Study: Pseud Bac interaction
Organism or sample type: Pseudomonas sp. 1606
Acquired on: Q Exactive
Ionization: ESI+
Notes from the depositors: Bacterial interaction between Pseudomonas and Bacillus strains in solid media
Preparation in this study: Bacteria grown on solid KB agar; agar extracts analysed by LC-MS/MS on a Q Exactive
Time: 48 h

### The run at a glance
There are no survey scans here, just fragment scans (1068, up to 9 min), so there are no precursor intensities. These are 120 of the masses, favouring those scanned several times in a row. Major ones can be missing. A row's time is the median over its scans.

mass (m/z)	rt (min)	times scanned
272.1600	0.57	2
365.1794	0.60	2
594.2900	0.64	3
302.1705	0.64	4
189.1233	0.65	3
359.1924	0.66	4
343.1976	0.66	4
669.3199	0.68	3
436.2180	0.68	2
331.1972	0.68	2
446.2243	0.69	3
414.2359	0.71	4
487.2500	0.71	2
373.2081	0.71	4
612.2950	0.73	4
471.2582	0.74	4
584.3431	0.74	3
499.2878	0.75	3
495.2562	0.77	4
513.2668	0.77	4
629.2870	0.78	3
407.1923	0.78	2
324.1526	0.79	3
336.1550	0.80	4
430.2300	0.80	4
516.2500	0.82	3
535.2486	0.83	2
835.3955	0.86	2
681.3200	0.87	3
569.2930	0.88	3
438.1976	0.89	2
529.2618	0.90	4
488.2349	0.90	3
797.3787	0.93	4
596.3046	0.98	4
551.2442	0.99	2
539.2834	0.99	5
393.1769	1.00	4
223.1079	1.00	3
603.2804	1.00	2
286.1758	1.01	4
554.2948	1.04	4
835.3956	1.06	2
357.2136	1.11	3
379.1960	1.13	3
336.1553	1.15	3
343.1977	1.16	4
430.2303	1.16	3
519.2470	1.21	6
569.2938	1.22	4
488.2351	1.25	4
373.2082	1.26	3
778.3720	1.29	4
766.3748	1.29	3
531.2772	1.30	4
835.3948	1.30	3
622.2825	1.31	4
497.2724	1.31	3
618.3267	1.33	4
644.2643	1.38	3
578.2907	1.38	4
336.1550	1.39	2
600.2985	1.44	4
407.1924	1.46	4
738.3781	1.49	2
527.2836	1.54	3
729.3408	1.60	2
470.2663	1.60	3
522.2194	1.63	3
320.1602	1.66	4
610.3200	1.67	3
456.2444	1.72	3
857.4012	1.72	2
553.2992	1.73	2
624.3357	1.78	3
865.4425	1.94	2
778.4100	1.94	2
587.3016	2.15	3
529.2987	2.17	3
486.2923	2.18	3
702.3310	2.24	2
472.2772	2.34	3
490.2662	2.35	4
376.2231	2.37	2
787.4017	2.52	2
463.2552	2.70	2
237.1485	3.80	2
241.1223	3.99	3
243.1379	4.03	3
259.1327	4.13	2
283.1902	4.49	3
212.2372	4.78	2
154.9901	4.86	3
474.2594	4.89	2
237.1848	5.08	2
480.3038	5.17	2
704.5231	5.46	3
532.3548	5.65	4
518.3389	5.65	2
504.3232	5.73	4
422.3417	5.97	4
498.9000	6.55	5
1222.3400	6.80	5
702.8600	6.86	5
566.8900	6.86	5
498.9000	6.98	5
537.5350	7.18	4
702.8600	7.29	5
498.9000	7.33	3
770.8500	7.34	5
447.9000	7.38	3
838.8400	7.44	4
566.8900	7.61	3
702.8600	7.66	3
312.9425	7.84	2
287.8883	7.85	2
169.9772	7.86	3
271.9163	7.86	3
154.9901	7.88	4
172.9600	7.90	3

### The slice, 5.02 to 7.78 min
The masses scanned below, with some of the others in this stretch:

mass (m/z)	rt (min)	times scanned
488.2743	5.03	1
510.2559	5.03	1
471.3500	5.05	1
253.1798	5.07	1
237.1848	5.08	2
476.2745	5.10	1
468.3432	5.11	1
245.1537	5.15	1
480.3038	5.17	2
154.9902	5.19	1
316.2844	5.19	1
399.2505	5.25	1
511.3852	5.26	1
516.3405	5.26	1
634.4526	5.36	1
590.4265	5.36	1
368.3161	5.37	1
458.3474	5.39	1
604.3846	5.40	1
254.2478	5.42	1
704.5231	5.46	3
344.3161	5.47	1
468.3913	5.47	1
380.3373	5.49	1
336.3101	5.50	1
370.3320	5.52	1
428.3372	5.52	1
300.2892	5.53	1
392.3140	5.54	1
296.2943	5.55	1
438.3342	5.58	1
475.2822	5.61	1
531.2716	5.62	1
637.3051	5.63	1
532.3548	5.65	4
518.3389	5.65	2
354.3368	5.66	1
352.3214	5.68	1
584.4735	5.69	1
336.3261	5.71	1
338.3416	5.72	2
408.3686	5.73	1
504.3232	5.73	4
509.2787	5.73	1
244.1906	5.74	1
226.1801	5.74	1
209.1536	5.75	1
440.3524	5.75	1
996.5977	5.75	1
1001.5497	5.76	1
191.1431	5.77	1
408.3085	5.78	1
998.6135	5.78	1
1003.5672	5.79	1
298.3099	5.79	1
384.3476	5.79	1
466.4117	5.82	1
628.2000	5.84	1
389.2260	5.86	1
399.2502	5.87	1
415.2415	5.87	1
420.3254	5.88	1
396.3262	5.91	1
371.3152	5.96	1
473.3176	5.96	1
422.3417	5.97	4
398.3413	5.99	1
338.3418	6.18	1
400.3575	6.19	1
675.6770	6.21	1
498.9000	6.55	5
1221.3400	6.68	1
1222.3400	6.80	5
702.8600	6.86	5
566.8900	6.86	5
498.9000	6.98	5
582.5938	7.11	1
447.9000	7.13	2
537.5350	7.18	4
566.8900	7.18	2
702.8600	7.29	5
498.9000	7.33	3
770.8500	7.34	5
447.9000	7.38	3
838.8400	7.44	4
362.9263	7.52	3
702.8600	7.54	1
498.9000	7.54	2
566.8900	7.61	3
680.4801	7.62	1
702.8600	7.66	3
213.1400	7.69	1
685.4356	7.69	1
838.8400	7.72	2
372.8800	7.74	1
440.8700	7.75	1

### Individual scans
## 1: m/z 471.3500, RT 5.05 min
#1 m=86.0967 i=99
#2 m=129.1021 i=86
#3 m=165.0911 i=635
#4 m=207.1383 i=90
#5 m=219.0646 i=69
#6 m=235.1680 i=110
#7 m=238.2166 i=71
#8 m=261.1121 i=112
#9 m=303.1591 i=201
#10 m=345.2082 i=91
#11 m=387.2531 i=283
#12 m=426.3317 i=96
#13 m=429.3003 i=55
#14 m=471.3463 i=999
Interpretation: Low-mass fragments fit 165.0911 C10H13O2+, 129.1021 C6H13N2O+, 86.0967 C5H12N+. Often a marker: 86.0967 (leucine or isoleucine immonium); isomers are possible.

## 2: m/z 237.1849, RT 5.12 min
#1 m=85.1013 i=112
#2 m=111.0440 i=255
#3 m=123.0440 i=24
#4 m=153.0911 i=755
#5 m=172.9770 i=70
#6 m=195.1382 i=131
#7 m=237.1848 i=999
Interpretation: Putatively 2-n-hexyl-5-n-propylresorcinol (C15H24O2, [M+H]+): CCCCCCc1c(O)cc(CCC)cc1O. Belongs to Benzenoids / Benzene and substituted derivatives.
Peak formulas, by exact mass:
- 85.1013 = C6H13+ (*CCCCCC)
- 111.0440 = C6H7O2+ loss of C9H18
- 123.0440 = C7H7O2+ loss of C8H18
- 153.0911 = C9H13O2+ (*c1c(O)cc(CCC)cc1O)
- 195.1382 = C12H19O2+ loss of C3H6
- 237.1848 = precursor

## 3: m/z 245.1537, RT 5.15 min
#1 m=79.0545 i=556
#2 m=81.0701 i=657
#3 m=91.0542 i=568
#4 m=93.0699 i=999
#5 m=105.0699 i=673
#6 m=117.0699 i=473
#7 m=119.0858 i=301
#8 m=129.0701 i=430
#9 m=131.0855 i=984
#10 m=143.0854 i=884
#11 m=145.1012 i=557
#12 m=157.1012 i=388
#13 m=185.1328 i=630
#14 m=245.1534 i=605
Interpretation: Composition C16H21O2+; not identified further. Estimated probability 1.00.
Peak formulas, by exact mass:
- 79.0545 = C6H7+ loss of C10H14O2
- 81.0701 = C6H9+ loss of C10H12O2
- 91.0542 = C7H7+ loss of C9H14O2
- 93.0699 = C7H9+ loss of C9H12O2
- 105.0699 = C8H9+ loss of C8H12O2
- 117.0699 = C9H9+ loss of C7H12O2
- 119.0858 = C9H11+ loss of C7H10O2
- 129.0701 = C10H9+ loss of C6H12O2
- 131.0855 = C10H11+ loss of C6H10O2
- 143.0854 = C11H11+ loss of C5H10O2
- 145.1012 = C11H13+ loss of C5H8O2
- 157.1012 = C12H13+ loss of C4H8O2
- 185.1328 = C14H17+ loss of C2H4O2
- 245.1534 = precursor

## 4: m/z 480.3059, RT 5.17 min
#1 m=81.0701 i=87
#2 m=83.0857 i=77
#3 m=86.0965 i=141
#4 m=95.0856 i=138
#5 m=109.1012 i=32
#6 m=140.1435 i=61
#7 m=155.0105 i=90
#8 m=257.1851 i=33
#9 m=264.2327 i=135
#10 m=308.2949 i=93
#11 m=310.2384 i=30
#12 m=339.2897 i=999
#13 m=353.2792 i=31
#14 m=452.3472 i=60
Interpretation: Low-mass fragments fit 140.1435 C9H18N+, 95.0856 C7H11+, 86.0965 C5H12N+, 83.0857 C6H11+, 81.0701 C6H9+.

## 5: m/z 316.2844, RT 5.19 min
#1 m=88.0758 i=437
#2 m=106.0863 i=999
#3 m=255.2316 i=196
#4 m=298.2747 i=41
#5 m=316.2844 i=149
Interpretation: Likely N,N-bis(2-hydroxyethyl)tetradecanamide, CCCCCCCCCCCCCC(=O)N(CCO)CCO or a close isomer (C18H37NO3, [M+H]+). Estimated probability 0.73. Class: Fatty Acyls.
Peak formulas, by exact mass:
- 88.0758 = C4H10NO+
- 106.0863 = C4H12NO2+
- 255.2316 = C16H31O2+ loss of C2H7NO
- 298.2747 = C18H36NO2+ loss of H2O
- 316.2844 = precursor

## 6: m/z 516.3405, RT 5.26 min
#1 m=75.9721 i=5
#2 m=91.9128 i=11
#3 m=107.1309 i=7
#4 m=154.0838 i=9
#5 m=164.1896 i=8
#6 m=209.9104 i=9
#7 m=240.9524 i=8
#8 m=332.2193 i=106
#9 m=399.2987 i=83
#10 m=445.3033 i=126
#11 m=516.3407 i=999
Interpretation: Ion C27H47N3NaO5+, likely [M+Na]+ of C27H47N3O5; structure open. Estimated probability 0.77.
Peak formulas, by exact mass:
- 154.0838 = C6H13NNaO2+
- 332.2193 = C18H31NNaO3+ loss of C9H16N2O2
- 399.2987 = C23H40N2NaO2+ loss of C4H7NO3
- 445.3033 = C24H42N2NaO4+ loss of C3H5NO
- 516.3407 = precursor

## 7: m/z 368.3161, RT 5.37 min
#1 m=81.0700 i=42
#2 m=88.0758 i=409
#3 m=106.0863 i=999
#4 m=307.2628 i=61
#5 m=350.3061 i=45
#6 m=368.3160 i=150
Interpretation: Likely the lipid FA 18:2 amide of diethanolamine (C22H41NO3, [M+H]+). Estimated probability 0.70.
Peak formulas, by exact mass:
- 81.0700 = C6H9+
- 88.0758 = C4H10NO+
- 106.0863 = C4H12NO2+
- 307.2628 = C20H35O2+ loss of C2H7NO
- 350.3061 = C22H40NO2+ loss of H2O
- 368.3160 = precursor

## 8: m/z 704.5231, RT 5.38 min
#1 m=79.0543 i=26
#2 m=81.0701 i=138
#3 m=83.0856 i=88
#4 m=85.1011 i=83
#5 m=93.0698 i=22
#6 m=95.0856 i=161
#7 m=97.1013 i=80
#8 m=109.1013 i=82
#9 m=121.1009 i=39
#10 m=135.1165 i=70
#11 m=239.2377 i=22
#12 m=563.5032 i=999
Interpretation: phosphatidylethanolamine; PE 33:1; C38H74NO8P; [M+H]+. Sum composition; the individual chains are not resolved.
Peak formulas, by exact mass:
- 81.0701 = C6H9+
- 83.0856 = C6H11+
- 85.1011 = C6H13+
- 95.0856 = C7H11+
- 97.1013 = C7H13+
- 109.1013 = C8H13+
- 135.1165 = C10H15+
- 563.5032 = C36H67O4+ loss of C2H8NO4P

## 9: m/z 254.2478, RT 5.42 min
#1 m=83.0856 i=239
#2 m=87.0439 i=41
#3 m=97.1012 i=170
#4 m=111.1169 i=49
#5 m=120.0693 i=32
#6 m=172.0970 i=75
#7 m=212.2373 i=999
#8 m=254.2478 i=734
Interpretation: Ion C16H32NO+, likely [M+H]+ of C16H31NO; structure open. Estimated probability 0.86.
Peak formulas, by exact mass:
- 83.0856 = C6H11+ loss of C10H21NO
- 97.1012 = C7H13+ loss of C9H19NO
- 111.1169 = C8H15+ loss of C8H17NO
- 212.2373 = C14H30N+ loss of C2H2O
- 254.2478 = precursor

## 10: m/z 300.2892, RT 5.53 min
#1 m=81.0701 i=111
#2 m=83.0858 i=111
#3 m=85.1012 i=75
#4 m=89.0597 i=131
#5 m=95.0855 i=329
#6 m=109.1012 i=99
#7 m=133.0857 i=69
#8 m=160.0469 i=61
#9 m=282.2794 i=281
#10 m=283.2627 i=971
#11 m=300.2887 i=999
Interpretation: Likely Palmitoylethanolamide, CCCCCCCCCCCCCCCC(=O)NCCO or a close isomer (C18H37NO2, [M+H]+). Estimated probability 0.75. Class: Organonitrogen compounds.
Peak formulas, by exact mass:
- 81.0701 = C6H9+
- 83.0858 = C6H11+
- 85.1012 = C6H13+
- 95.0855 = C7H11+
- 109.1012 = C8H13+
- 282.2794 = C18H36NO+ loss of H2O
- 283.2627 = C18H35O2+ loss of NH3
- 300.2887 = precursor

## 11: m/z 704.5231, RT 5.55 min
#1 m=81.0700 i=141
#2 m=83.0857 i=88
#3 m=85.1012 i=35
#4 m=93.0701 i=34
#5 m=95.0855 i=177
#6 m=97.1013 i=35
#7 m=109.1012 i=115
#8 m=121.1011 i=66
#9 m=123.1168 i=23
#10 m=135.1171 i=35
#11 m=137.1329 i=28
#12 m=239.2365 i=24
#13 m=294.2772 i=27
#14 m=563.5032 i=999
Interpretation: Level 3: PE 33:1 | C38H74NO8P | [M+H]+. Sum composition; the individual chains are not resolved.
Peak formulas, by exact mass:
- 81.0700 = C6H9+
- 83.0857 = C6H11+
- 95.0855 = C7H11+
- 109.1012 = C8H13+
- 121.1011 = C9H13+
- 563.5032 = C36H67O4+ loss of C2H8NO4P

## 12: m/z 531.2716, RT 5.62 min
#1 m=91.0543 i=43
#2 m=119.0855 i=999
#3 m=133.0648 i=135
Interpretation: Ranked ion formulas (unconfirmed): C26H44O9P+ 0.68; C31H40NaO6+ 0.10. If C26H44O9P+: peaks explained: 133.0648 C9H9O+, 119.0855 C9H11+, 91.0543 C7H7+.

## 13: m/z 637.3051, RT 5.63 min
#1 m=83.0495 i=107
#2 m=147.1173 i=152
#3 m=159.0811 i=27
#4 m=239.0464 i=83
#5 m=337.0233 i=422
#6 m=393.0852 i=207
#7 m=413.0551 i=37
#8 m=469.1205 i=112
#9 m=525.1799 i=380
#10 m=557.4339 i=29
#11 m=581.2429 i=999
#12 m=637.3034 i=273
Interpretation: [M+H]+ of C33H50O8P2; best candidate, uncertain: CC(C)(C)c1ccc(OP2(=O)OCC3(CO2)COP(=O)(Oc2ccc(C(C)(C)C)cc2C(C)(C)C)OC3)c(C(C)(C)C)c1. Estimated probability 0.65. Class: Organic phosphoric acids and derivatives.
Ranked candidates for C33H50O8P2 [M+H]+:
- CC(C)(C)c1ccc(OP2(=O)OCC3(CO2)COP(=O)(Oc2ccc(C(C)(C)C)cc2C(C)(C)C)OC3)c(C(C)(C)C)c1 65%
- something else 35%
Peak formulas, by exact mass:
- 83.0495 = C5H7O+
- 147.1173 = C11H15+
- 239.0464 = C11H12O4P+
- 337.0233 = C11H15O8P2+
- 393.0852 = C15H23O8P2+
- 525.1799 = C25H35O8P2+ loss of C8H16
- 581.2429 = C29H43O8P2+ loss of C4H8
- 637.3034 = precursor

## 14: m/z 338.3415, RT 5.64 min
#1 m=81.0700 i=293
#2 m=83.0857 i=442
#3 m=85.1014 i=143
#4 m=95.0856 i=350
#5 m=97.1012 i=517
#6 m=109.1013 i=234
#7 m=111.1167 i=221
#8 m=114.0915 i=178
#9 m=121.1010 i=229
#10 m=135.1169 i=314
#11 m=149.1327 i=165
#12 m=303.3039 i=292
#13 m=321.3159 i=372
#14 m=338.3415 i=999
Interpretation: Composition C22H44NO+; not identified further. Estimated probability 1.00. Class: Fatty Acyls.
Peak formulas, by exact mass:
- 81.0700 = C6H9+
- 83.0857 = C6H11+
- 85.1014 = C6H13+
- 95.0856 = C7H11+
- 97.1012 = C7H13+
- 109.1013 = C8H13+
- 111.1167 = C8H15+
- 114.0915 = C6H12NO+
- 121.1010 = C9H13+
- 135.1169 = C10H15+
- 149.1327 = C11H17+
- 303.3039 = C22H39+ loss of H2O + NH3
- 321.3159 = C22H41O+ loss of NH3
- 338.3415 = precursor

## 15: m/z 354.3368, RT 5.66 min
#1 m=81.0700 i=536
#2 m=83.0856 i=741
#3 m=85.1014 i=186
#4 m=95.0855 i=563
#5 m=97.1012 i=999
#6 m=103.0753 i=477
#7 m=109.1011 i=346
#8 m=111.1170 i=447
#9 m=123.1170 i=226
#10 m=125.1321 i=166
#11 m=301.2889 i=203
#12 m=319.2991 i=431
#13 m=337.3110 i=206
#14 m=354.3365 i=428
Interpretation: Composition C22H44NO2+; not identified further. Estimated probability 0.96.
Peak formulas, by exact mass:
- 81.0700 = C6H9+
- 83.0856 = C6H11+
- 85.1014 = C6H13+
- 95.0855 = C7H11+
- 97.1012 = C7H13+
- 103.0753 = C5H11O2+
- 109.1011 = C8H13+
- 111.1170 = C8H15+
- 123.1170 = C9H15+
- 125.1321 = C9H17+
- 301.2889 = C22H37+ loss of 2 H2O + NH3
- 319.2991 = C22H39O+ loss of H2O + NH3
- 337.3110 = C22H41O2+ loss of NH3
- 354.3365 = precursor

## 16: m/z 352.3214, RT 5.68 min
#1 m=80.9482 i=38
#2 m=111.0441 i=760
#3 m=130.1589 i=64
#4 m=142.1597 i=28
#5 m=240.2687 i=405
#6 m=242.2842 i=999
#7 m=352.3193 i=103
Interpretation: Composition C22H42NO2+; not identified further. Estimated probability 1.00.
Peak formulas, by exact mass:
- 111.0441 = C6H7O2+
- 130.1589 = C8H20N+
- 240.2687 = C16H34N+ loss of C6H8O2
- 242.2842 = C16H36N+ loss of C6H6O2
- 352.3193 = precursor

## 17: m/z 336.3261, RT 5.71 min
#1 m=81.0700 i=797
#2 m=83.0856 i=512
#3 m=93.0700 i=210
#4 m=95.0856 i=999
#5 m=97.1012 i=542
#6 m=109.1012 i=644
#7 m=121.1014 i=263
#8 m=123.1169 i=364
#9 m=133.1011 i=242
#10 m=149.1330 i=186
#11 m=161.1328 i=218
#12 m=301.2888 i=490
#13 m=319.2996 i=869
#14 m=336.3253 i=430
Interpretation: Composition C22H42NO+; not identified further. Estimated probability 0.99.
Peak formulas, by exact mass:
- 81.0700 = C6H9+
- 83.0856 = C6H11+
- 93.0700 = C7H9+
- 95.0856 = C7H11+
- 97.1012 = C7H13+
- 109.1012 = C8H13+
- 121.1014 = C9H13+
- 123.1169 = C9H15+
- 133.1011 = C10H13+
- 149.1330 = C11H17+ loss of C11H25NO
- 161.1328 = C12H17+
- 301.2888 = C22H37+ loss of H2O + NH3
- 319.2996 = C22H39O+ loss of NH3
- 336.3253 = precursor

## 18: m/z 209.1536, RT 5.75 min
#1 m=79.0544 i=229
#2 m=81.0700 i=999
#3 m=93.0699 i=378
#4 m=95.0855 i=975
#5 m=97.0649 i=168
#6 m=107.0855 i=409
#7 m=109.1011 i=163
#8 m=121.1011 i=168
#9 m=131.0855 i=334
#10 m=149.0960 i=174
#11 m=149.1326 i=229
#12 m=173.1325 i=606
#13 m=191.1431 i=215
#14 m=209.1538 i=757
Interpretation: Composition C13H21O2+; not identified further. Estimated probability 1.00.
Peak formulas, by exact mass:
- 79.0544 = C6H7+ loss of C7H14O2
- 81.0700 = C6H9+ loss of C7H12O2
- 93.0699 = C7H9+ loss of C6H12O2
- 95.0855 = C7H11+ loss of C6H10O2
- 97.0649 = C6H9O+ loss of C7H12O
- 107.0855 = C8H11+ loss of C5H10O2
- 109.1011 = C8H13+ loss of C5H8O2
- 121.1011 = C9H13+ loss of C4H8O2
- 131.0855 = C10H11+
- 149.0960 = C10H13O+ loss of C3H8O
- 149.1326 = C11H17+ loss of C2H4O2
- 173.1325 = C13H17+ loss of 2 H2O
- 191.1431 = C13H19O+ loss of H2O
- 209.1538 = precursor

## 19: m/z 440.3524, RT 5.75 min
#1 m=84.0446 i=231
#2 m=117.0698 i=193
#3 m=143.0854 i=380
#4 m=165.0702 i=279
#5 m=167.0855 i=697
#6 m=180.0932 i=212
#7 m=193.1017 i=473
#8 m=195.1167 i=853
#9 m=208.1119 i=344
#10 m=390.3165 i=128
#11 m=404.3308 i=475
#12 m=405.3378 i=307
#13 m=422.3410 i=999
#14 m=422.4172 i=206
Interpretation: Ion formula probably C29H46NO2+. Estimated probability 0.79.
Peak formulas, by exact mass:
- 84.0446 = C4H6NO+
- 117.0698 = C9H9+
- 143.0854 = C11H11+
- 165.0702 = C13H9+
- 167.0855 = C13H11+
- 180.0932 = C14H12+•
- 193.1017 = C15H13+
- 195.1167 = C15H15+
- 208.1119 = C15H14N+
- 390.3165 = C28H40N+
- 404.3308 = C29H42N+ loss of 2 H2O
- 405.3378 = C29H43N+•
- 422.3410 = C29H44NO+ loss of H2O

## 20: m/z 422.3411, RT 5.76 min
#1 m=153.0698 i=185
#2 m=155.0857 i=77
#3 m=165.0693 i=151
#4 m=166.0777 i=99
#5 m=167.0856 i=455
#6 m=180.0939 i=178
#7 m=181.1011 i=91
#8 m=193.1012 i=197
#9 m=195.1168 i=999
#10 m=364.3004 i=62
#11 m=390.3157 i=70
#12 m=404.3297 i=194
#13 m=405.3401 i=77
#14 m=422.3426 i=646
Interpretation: Composition C29H44NO+; not identified further. Estimated probability 0.98.
Peak formulas, by exact mass:
- 153.0698 = C12H9+
- 155.0857 = C12H11+
- 165.0693 = C13H9+
- 167.0856 = C13H11+
- 180.0939 = C14H12+•
- 181.1011 = C14H13+
- 193.1012 = C15H13+
- 195.1168 = C15H15+
- 364.3004 = C26H38N+ loss of C3H6O
- 390.3157 = C28H40N+ loss of CH4O
- 422.3426 = precursor

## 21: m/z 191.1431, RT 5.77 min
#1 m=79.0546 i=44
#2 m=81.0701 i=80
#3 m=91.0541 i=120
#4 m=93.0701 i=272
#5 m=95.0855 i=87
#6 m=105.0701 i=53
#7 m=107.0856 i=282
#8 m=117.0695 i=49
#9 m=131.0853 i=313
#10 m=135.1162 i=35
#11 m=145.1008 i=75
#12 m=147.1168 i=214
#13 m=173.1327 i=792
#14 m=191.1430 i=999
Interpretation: Composition C13H19O+; not identified further. Estimated probability 1.00.
Peak formulas, by exact mass:
- 79.0546 = C6H7+ loss of C7H12O
- 81.0701 = C6H9+ loss of C7H10O
- 91.0541 = C7H7+ loss of C6H12O
- 93.0701 = C7H9+ loss of C6H10O
- 95.0855 = C7H11+ loss of C6H8O
- 105.0701 = C8H9+ loss of C5H10O
- 107.0856 = C8H11+ loss of C5H8O
- 117.0695 = C9H9+ loss of C4H10O
- 131.0853 = C10H11+ loss of C3H8O
- 135.1162 = C10H15+ loss of C3H4O
- 145.1008 = C11H13+ loss of C2H6O
- 147.1168 = C11H15+ loss of C2H4O
- 173.1327 = C13H17+ loss of H2O
- 191.1430 = precursor

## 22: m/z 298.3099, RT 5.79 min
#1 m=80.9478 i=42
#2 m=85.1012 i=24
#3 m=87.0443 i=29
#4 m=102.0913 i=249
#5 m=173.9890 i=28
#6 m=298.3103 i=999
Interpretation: Ion C19H40NO+, likely [M+H]+ of C19H39NO; structure open. Estimated probability 0.78.
Peak formulas, by exact mass:
- 85.1012 = C6H13+
- 102.0913 = C5H12NO+ loss of C14H28
- 298.3103 = precursor

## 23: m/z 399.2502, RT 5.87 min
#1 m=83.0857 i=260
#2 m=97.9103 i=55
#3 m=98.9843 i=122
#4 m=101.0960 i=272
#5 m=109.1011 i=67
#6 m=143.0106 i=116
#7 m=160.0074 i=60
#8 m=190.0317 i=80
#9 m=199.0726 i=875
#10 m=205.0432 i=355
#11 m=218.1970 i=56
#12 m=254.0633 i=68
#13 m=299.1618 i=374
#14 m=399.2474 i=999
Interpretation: Low-mass fragments fit 109.1011 C8H13+, 101.0960 C6H13O+, 83.0857 C6H11+.

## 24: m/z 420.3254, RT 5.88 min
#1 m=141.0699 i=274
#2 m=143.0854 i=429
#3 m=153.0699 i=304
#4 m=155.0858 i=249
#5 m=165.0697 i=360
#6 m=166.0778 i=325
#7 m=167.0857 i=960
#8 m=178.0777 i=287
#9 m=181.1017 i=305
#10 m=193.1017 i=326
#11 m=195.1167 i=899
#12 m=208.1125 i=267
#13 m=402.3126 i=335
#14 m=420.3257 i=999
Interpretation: Level 4: C29H41NO | [M+H]+.
Peak formulas, by exact mass:
- 141.0699 = C11H9+
- 143.0854 = C11H11+
- 153.0699 = C12H9+
- 155.0858 = C12H11+
- 165.0697 = C13H9+
- 166.0778 = C13H10+•
- 167.0857 = C13H11+
- 178.0777 = C14H10+•
- 181.1017 = C14H13+
- 193.1017 = C15H13+
- 195.1167 = C15H15+
- 208.1125 = C15H14N+
- 420.3257 = precursor

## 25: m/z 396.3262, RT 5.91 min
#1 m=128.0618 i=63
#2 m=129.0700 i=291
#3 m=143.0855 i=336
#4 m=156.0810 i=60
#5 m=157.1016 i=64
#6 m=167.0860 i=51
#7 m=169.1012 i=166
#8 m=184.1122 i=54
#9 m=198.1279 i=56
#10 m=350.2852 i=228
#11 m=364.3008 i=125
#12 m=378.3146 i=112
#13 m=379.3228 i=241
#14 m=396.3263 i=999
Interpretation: Composition C27H42NO+; not identified further. Estimated probability 0.99.
Peak formulas, by exact mass:
- 128.0618 = C10H8+•
- 129.0700 = C10H9+
- 143.0855 = C11H11+
- 156.0810 = C11H10N+
- 157.1016 = C12H13+
- 167.0860 = C13H11+
- 169.1012 = C13H13+
- 184.1122 = C13H14N+
- 198.1279 = C14H16N+ loss of C13H26O
- 350.2852 = C25H36N+ loss of C2H6O
- 364.3008 = C26H38N+ loss of CH4O
- 378.3146 = C27H40N+ loss of H2O
- 379.3228 = C27H41N+•
- 396.3263 = precursor

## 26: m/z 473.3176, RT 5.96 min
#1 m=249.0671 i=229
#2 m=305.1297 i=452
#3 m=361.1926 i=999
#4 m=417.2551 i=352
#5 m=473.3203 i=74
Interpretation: Ion C29H46O3P+, likely [M+H]+ of C29H45O3P; structure open. Estimated probability 0.92. Class: Benzene and substituted derivatives.
Ranked candidates for C29H45O3P [M+H]+:
- CC(C)(C)c1ccc(OP(C)(=O)Oc2ccc(C(C)(C)C)cc2C(C)(C)C)c(C(C)(C)C)c1 25%
- bis(2,4-ditert-butylphenyl) methyl phosphite, COP(Oc1ccc(C(C)(C)C)cc1C(C)(C)C)Oc1ccc(C(C)(C)C)cc1C(C)(C)C 14%
- Cc1cc(C(C)(C)C)c(OP(O)Oc2ccc(C(C)(C)C)cc2C(C)(C)C)c(C(C)(C)C)c1 11%
- something else 50%
Peak formulas, by exact mass:
- 249.0671 = C13H14O3P+
- 305.1297 = C17H22O3P+ loss of C12H24
- 361.1926 = C21H30O3P+ loss of C8H16
- 417.2551 = C25H38O3P+ loss of C4H8
- 473.3203 = precursor

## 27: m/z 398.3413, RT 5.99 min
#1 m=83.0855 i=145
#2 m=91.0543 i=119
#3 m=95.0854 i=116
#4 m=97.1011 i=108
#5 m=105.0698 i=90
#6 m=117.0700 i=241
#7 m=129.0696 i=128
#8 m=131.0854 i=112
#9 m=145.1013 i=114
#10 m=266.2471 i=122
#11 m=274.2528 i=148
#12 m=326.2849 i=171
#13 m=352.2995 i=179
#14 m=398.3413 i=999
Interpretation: Ion C27H44NO+, likely [M+H]+ of C27H43NO; structure open. Estimated probability 0.85.
Peak formulas, by exact mass:
- 83.0855 = C6H11+
- 91.0543 = C7H7+
- 95.0854 = C7H11+
- 97.1011 = C7H13+
- 105.0698 = C8H9+
- 117.0700 = C9H9+
- 129.0696 = C10H9+
- 131.0854 = C10H11+
- 145.1013 = C11H13+
- 266.2471 = C17H32NO+ loss of C10H12
- 274.2528 = C19H32N+ loss of C8H12O
- 326.2849 = C23H36N+ loss of C4H8O
- 352.2995 = C25H38N+ loss of C2H6O
- 398.3413 = precursor

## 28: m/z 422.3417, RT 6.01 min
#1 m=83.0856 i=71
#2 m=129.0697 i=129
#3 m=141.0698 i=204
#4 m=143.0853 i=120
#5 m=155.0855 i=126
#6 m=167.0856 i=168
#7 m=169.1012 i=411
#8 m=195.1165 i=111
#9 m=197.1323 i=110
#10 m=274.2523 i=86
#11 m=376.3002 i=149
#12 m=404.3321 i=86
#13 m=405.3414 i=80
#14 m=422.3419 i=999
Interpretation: Ion formula probably C29H44NO+. Estimated probability 0.65.
Peak formulas, by exact mass:
- 83.0856 = C6H11+
- 129.0697 = C10H9+
- 141.0698 = C11H9+
- 143.0853 = C11H11+
- 155.0855 = C12H11+
- 167.0856 = C13H11+
- 169.1012 = C13H13+
- 195.1165 = C15H15+
- 197.1323 = C15H17+
- 274.2523 = C19H32N+ loss of C10H12O
- 376.3002 = C27H38N+ loss of C2H6O
- 404.3321 = C29H42N+ loss of H2O
- 422.3419 = precursor

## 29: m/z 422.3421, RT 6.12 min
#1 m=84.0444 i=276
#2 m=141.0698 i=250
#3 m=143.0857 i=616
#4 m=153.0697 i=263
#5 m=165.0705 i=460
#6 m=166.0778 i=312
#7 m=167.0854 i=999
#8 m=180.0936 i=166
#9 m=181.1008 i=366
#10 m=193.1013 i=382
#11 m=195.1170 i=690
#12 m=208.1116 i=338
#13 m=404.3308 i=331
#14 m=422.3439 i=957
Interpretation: Composition C29H44NO+; not identified further. Estimated probability 0.98.
Peak formulas, by exact mass:
- 84.0444 = C4H6NO+
- 141.0698 = C11H9+
- 143.0857 = C11H11+
- 153.0697 = C12H9+
- 165.0705 = C13H9+
- 166.0778 = C13H10+•
- 167.0854 = C13H11+
- 180.0936 = C14H12+•
- 181.1008 = C14H13+
- 193.1013 = C15H13+
- 195.1170 = C15H15+
- 208.1116 = C15H14N+
- 404.3308 = C29H42N+ loss of H2O
- 422.3439 = precursor

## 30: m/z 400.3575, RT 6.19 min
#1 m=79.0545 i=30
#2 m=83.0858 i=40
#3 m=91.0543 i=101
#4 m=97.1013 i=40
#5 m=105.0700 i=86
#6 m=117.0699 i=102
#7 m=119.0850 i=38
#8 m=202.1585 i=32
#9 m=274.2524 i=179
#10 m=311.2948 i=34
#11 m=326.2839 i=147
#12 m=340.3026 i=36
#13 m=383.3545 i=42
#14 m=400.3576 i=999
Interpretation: Composition C27H46NO+; not identified further. Estimated probability 0.90.
Peak formulas, by exact mass:
- 79.0545 = C6H7+
- 83.0858 = C6H11+
- 91.0543 = C7H7+
- 97.1013 = C7H13+
- 105.0700 = C8H9+
- 117.0699 = C9H9+
- 119.0850 = C9H11+
- 202.1585 = C14H20N+ loss of C13H26O
- 274.2524 = C19H32N+ loss of C8H14O
- 326.2839 = C23H36N+ loss of C4H10O
- 383.3545 = C27H45N+•
- 400.3576 = precursor

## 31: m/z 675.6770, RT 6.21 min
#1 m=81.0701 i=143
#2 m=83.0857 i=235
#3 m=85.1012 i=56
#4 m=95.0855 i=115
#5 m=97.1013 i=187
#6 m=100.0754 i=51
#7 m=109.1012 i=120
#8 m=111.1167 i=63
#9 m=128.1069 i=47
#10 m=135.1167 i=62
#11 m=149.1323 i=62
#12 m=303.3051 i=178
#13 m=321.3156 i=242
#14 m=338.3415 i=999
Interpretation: Composition C44H87N2O2+; not identified further. Estimated probability 0.99. Class: Fatty Acyls.
Peak formulas, by exact mass:
- 81.0701 = C6H9+
- 83.0857 = C6H11+
- 85.1012 = C6H13+
- 95.0855 = C7H11+
- 97.1013 = C7H13+
- 100.0754 = C5H10NO+
- 109.1012 = C8H13+
- 111.1167 = C8H15+
- 128.1069 = C7H14NO+
- 135.1167 = C10H15+
- 149.1323 = C11H17+
- 303.3051 = C22H39+
- 321.3156 = C22H41O+
- 338.3415 = C22H44NO+

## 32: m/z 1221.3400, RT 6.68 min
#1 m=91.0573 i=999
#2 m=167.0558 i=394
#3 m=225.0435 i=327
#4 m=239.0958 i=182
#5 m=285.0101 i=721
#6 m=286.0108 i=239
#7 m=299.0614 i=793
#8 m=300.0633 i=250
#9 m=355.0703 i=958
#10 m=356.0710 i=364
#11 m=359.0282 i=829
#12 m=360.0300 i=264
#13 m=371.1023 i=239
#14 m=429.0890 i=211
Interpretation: Reads as siloxane background ion. Estimated probability 0.95.

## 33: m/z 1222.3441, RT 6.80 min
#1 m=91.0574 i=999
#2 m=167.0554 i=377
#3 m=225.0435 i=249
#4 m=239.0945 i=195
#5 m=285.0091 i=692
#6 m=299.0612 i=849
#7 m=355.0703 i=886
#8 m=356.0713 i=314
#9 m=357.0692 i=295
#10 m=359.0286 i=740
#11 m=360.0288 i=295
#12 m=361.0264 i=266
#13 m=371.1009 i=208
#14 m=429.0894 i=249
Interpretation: Reads as siloxane background ion. Estimated probability 0.95.

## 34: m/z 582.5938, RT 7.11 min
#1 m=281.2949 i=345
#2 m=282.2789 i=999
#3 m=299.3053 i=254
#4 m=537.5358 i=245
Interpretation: [M+NH4]+ of C36H72N2O2; a weak lead is N-[2-(hexadecanoylamino)ethyl]octadecanamide, CCCCCCCCCCCCCCCCCC(=O)NCCNC(=O)CCCCCCCCCCCCCCC or something close to it. Estimated probability 0.65.
Peak formulas, by exact mass:
- 281.2949 = C18H37N2+
- 282.2789 = C18H36NO+
- 299.3053 = C18H39N2O+
- 537.5358 = C34H69N2O2+ loss of C2H7N

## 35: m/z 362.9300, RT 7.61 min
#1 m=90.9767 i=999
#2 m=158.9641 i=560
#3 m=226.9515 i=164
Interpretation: Reads as salt cluster ion. Estimated probability 0.97.

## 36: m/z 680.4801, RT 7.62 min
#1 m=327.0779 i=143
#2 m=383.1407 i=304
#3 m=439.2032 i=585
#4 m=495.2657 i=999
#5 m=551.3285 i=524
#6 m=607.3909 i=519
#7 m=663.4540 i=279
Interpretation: Likely Tris(2,4-di-tert-butylphenyl)phosphate, CC(C)(C)c1ccc(OP(=O)(Oc2ccc(C(C)(C)C)cc2C(C)(C)C)Oc2ccc(C(C)(C)C)cc2C(C)(C)C)c(C(C)(C)C)c1 (C42H63O4P, [M+NH4]+). Estimated probability 0.71. Class: Organic phosphoric acids and derivatives.
Ranked candidates for C42H63O4P [M+NH4]+:
- Tris(2,4-di-tert-butylphenyl)phosphate, CC(C)(C)c1ccc(OP(=O)(Oc2ccc(C(C)(C)C)cc2C(C)(C)C)Oc2ccc(C(C)(C)C)cc2C(C)(C)C)c(C(C)(C)C)c1 71%
- something else 29%
Peak formulas, by exact mass:
- 327.0779 = C18H16O4P+
- 383.1407 = C22H24O4P+
- 439.2032 = C26H32O4P+
- 495.2657 = C30H40O4P+ loss of C12H27N
- 551.3285 = C34H48O4P+ loss of C8H19N
- 607.3909 = C38H56O4P+ loss of C4H11N
- 663.4540 = C42H64O4P+ loss of NH3

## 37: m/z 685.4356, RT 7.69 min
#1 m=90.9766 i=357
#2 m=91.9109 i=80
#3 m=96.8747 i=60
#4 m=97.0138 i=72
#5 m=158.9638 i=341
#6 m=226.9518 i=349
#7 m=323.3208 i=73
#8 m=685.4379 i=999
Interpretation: Comes out with scan 36, and the two masses fit one molecule, C42H63O4P, as [M+NH4]+ there and [M+Na]+ here. The ion is then C42H63NaO4P+.

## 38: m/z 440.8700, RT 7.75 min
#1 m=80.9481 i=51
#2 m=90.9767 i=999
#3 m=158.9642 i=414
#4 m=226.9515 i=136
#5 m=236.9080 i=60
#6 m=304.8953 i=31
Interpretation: Reads as inorganic or metal-containing ion. Estimated probability 0.80.

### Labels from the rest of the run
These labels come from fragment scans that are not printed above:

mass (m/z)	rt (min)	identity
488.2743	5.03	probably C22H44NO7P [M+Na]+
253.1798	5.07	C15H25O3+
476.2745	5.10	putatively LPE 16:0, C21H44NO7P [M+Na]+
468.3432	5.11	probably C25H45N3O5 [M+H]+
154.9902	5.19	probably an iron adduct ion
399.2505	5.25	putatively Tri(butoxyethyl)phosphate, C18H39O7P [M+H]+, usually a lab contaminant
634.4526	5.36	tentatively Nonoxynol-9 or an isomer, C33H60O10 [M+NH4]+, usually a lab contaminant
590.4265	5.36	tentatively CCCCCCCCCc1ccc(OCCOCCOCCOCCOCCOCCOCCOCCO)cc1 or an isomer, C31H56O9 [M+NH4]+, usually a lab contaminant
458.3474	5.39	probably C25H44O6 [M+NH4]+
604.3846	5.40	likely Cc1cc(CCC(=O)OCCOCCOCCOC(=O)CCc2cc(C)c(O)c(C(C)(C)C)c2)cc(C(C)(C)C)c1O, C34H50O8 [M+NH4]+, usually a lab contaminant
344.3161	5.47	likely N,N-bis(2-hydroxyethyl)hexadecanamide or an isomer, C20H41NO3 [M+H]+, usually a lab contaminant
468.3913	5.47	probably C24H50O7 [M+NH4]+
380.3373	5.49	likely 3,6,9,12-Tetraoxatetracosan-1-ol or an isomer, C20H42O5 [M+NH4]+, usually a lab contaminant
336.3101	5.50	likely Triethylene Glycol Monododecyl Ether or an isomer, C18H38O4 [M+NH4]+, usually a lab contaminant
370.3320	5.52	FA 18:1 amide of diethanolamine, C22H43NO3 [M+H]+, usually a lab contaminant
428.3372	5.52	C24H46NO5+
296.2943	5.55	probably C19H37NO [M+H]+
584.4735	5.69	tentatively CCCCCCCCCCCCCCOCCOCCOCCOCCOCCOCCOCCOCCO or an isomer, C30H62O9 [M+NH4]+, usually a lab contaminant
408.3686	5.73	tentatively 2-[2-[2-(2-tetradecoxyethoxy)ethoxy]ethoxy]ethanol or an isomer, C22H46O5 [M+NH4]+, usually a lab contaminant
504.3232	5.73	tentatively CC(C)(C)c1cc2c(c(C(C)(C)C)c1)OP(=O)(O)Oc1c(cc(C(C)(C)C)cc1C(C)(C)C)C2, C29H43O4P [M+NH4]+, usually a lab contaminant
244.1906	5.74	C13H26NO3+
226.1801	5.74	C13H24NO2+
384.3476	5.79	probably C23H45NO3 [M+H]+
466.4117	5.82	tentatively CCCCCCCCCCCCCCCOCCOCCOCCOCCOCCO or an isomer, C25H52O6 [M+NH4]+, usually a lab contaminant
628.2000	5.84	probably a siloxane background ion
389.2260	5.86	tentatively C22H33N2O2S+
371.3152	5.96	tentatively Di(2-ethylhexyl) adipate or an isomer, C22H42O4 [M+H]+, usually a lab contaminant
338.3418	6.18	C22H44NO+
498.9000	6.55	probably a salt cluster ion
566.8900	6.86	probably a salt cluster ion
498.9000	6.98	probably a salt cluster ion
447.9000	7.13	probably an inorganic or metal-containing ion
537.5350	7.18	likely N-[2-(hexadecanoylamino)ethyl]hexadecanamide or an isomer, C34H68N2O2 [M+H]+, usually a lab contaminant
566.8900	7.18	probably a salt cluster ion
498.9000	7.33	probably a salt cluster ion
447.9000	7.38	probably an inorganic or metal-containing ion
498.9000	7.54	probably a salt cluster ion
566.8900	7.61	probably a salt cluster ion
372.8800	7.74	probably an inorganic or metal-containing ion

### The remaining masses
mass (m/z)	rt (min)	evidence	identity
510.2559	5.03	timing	probably [M+2Na-H]+ of the molecule that gives 488.2743 (C22H44NO7P)
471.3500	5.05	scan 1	unassigned
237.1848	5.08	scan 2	putatively 2-n-hexyl-5-n-propylresorcinol, C15H24O2 [M+H]+
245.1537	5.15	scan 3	C16H21O2+
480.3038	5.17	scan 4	unassigned
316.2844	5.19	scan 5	likely N,N-bis(2-hydroxyethyl)tetradecanamide or an isomer, C18H37NO3 [M+H]+, usually a lab contaminant
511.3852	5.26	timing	probably [M+NH4]+ of the molecule that gives 516.3405 (C27H47N3O5)
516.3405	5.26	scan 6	probably C27H47N3O5 [M+Na]+
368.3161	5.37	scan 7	likely FA 18:2 amide of diethanolamine, C22H41NO3 [M+H]+, usually a lab contaminant
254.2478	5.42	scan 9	probably C16H31NO [M+H]+
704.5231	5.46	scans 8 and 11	PE 33:1, C38H74NO8P [M+H]+
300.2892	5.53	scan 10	likely Palmitoylethanolamide or an isomer, C18H37NO2 [M+H]+
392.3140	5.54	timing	probably [M+Na]+ of the molecule that gives 370.3320 (FA 18:1 amide of diethanolamine), usually a lab contaminant
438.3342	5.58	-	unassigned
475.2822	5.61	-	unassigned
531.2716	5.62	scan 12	unassigned
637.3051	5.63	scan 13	tentatively CC(C)(C)c1ccc(OP2(=O)OCC3(CO2)COP(=O)(Oc2ccc(C(C)(C)C)cc2C(C)(C)C)OC3)c(C(C)(C)C)c1, C33H50O8P2 [M+H]+, usually a lab contaminant
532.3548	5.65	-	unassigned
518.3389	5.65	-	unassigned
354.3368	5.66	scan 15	C22H44NO2+
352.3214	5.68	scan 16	C22H42NO2+
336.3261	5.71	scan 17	C22H42NO+
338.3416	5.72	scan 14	C22H44NO+
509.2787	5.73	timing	probably [M+Na]+ of the molecule that gives 504.3232 (C29H43O4P), usually a lab contaminant
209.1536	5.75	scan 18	C13H21O2+
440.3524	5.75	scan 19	tentatively C29H46NO2+
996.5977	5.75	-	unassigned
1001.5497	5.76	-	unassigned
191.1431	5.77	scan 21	C13H19O+
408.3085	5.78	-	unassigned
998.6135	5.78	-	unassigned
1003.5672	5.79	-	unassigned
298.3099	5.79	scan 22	probably C19H39NO [M+H]+
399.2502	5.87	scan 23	unassigned
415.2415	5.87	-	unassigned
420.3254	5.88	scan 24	probably C29H41NO [M+H]+
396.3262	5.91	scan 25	C27H42NO+
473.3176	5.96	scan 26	probably C29H45O3P [M+H]+
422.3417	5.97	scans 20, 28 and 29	C29H44NO+
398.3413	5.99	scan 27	probably C27H43NO [M+H]+
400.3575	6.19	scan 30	C27H46NO+
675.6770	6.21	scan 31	C44H87N2O2+
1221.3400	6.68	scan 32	probably a siloxane background ion
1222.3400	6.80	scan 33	probably a siloxane background ion
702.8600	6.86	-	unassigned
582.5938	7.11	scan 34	tentatively N-[2-(hexadecanoylamino)ethyl]octadecanamide or an isomer, C36H72N2O2 [M+NH4]+, usually a lab contaminant
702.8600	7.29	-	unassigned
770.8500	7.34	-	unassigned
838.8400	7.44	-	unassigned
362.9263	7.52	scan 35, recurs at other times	probably a salt cluster ion (perhaps background, or a peak's tail)
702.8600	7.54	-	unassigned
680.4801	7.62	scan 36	likely Tris(2,4-di-tert-butylphenyl)phosphate, C42H63O4P [M+NH4]+, usually a lab contaminant
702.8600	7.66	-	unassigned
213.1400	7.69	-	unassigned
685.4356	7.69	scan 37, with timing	probably [M+Na]+ of the molecule that gives 680.4801 (likely Tris(2,4-di-tert-butylphenyl)phosphate), usually a lab contaminant
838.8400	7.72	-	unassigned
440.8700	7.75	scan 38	probably an inorganic or metal-containing ion

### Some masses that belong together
- At 5.03 min, 2 masses probably come from one molecule, C22H44NO7P: 488.2743 [M+Na]+ and 510.2559 [M+2Na-H]+.
- At 5.26 min, 2 masses probably come from one molecule, C27H47N3O5: 516.3405 [M+Na]+ and 511.3852 [M+NH4]+.
- At 5.52 min, 2 masses probably come from one molecule, FA 18:1 amide of diethanolamine (C22H43NO3), usually a lab contaminant: 370.3320 [M+H]+ and 392.3140 [M+Na]+.
- At 5.73 min, 2 masses probably come from one molecule, tentatively CC(C)(C)c1cc2c(c(C(C)(C)C)c1)OP(=O)(O)Oc1c(cc(C(C)(C)C)cc1C(C)(C)C)C2 (C29H43O4P), usually a lab contaminant: 504.3232 [M+NH4]+ and 509.2787 [M+Na]+.
- At 7.62 min, 2 masses probably come from one molecule, likely Tris(2,4-di-tert-butylphenyl)phosphate (C42H63O4P), usually a lab contaminant: 680.4801 [M+NH4]+ and 685.4356 [M+Na]+.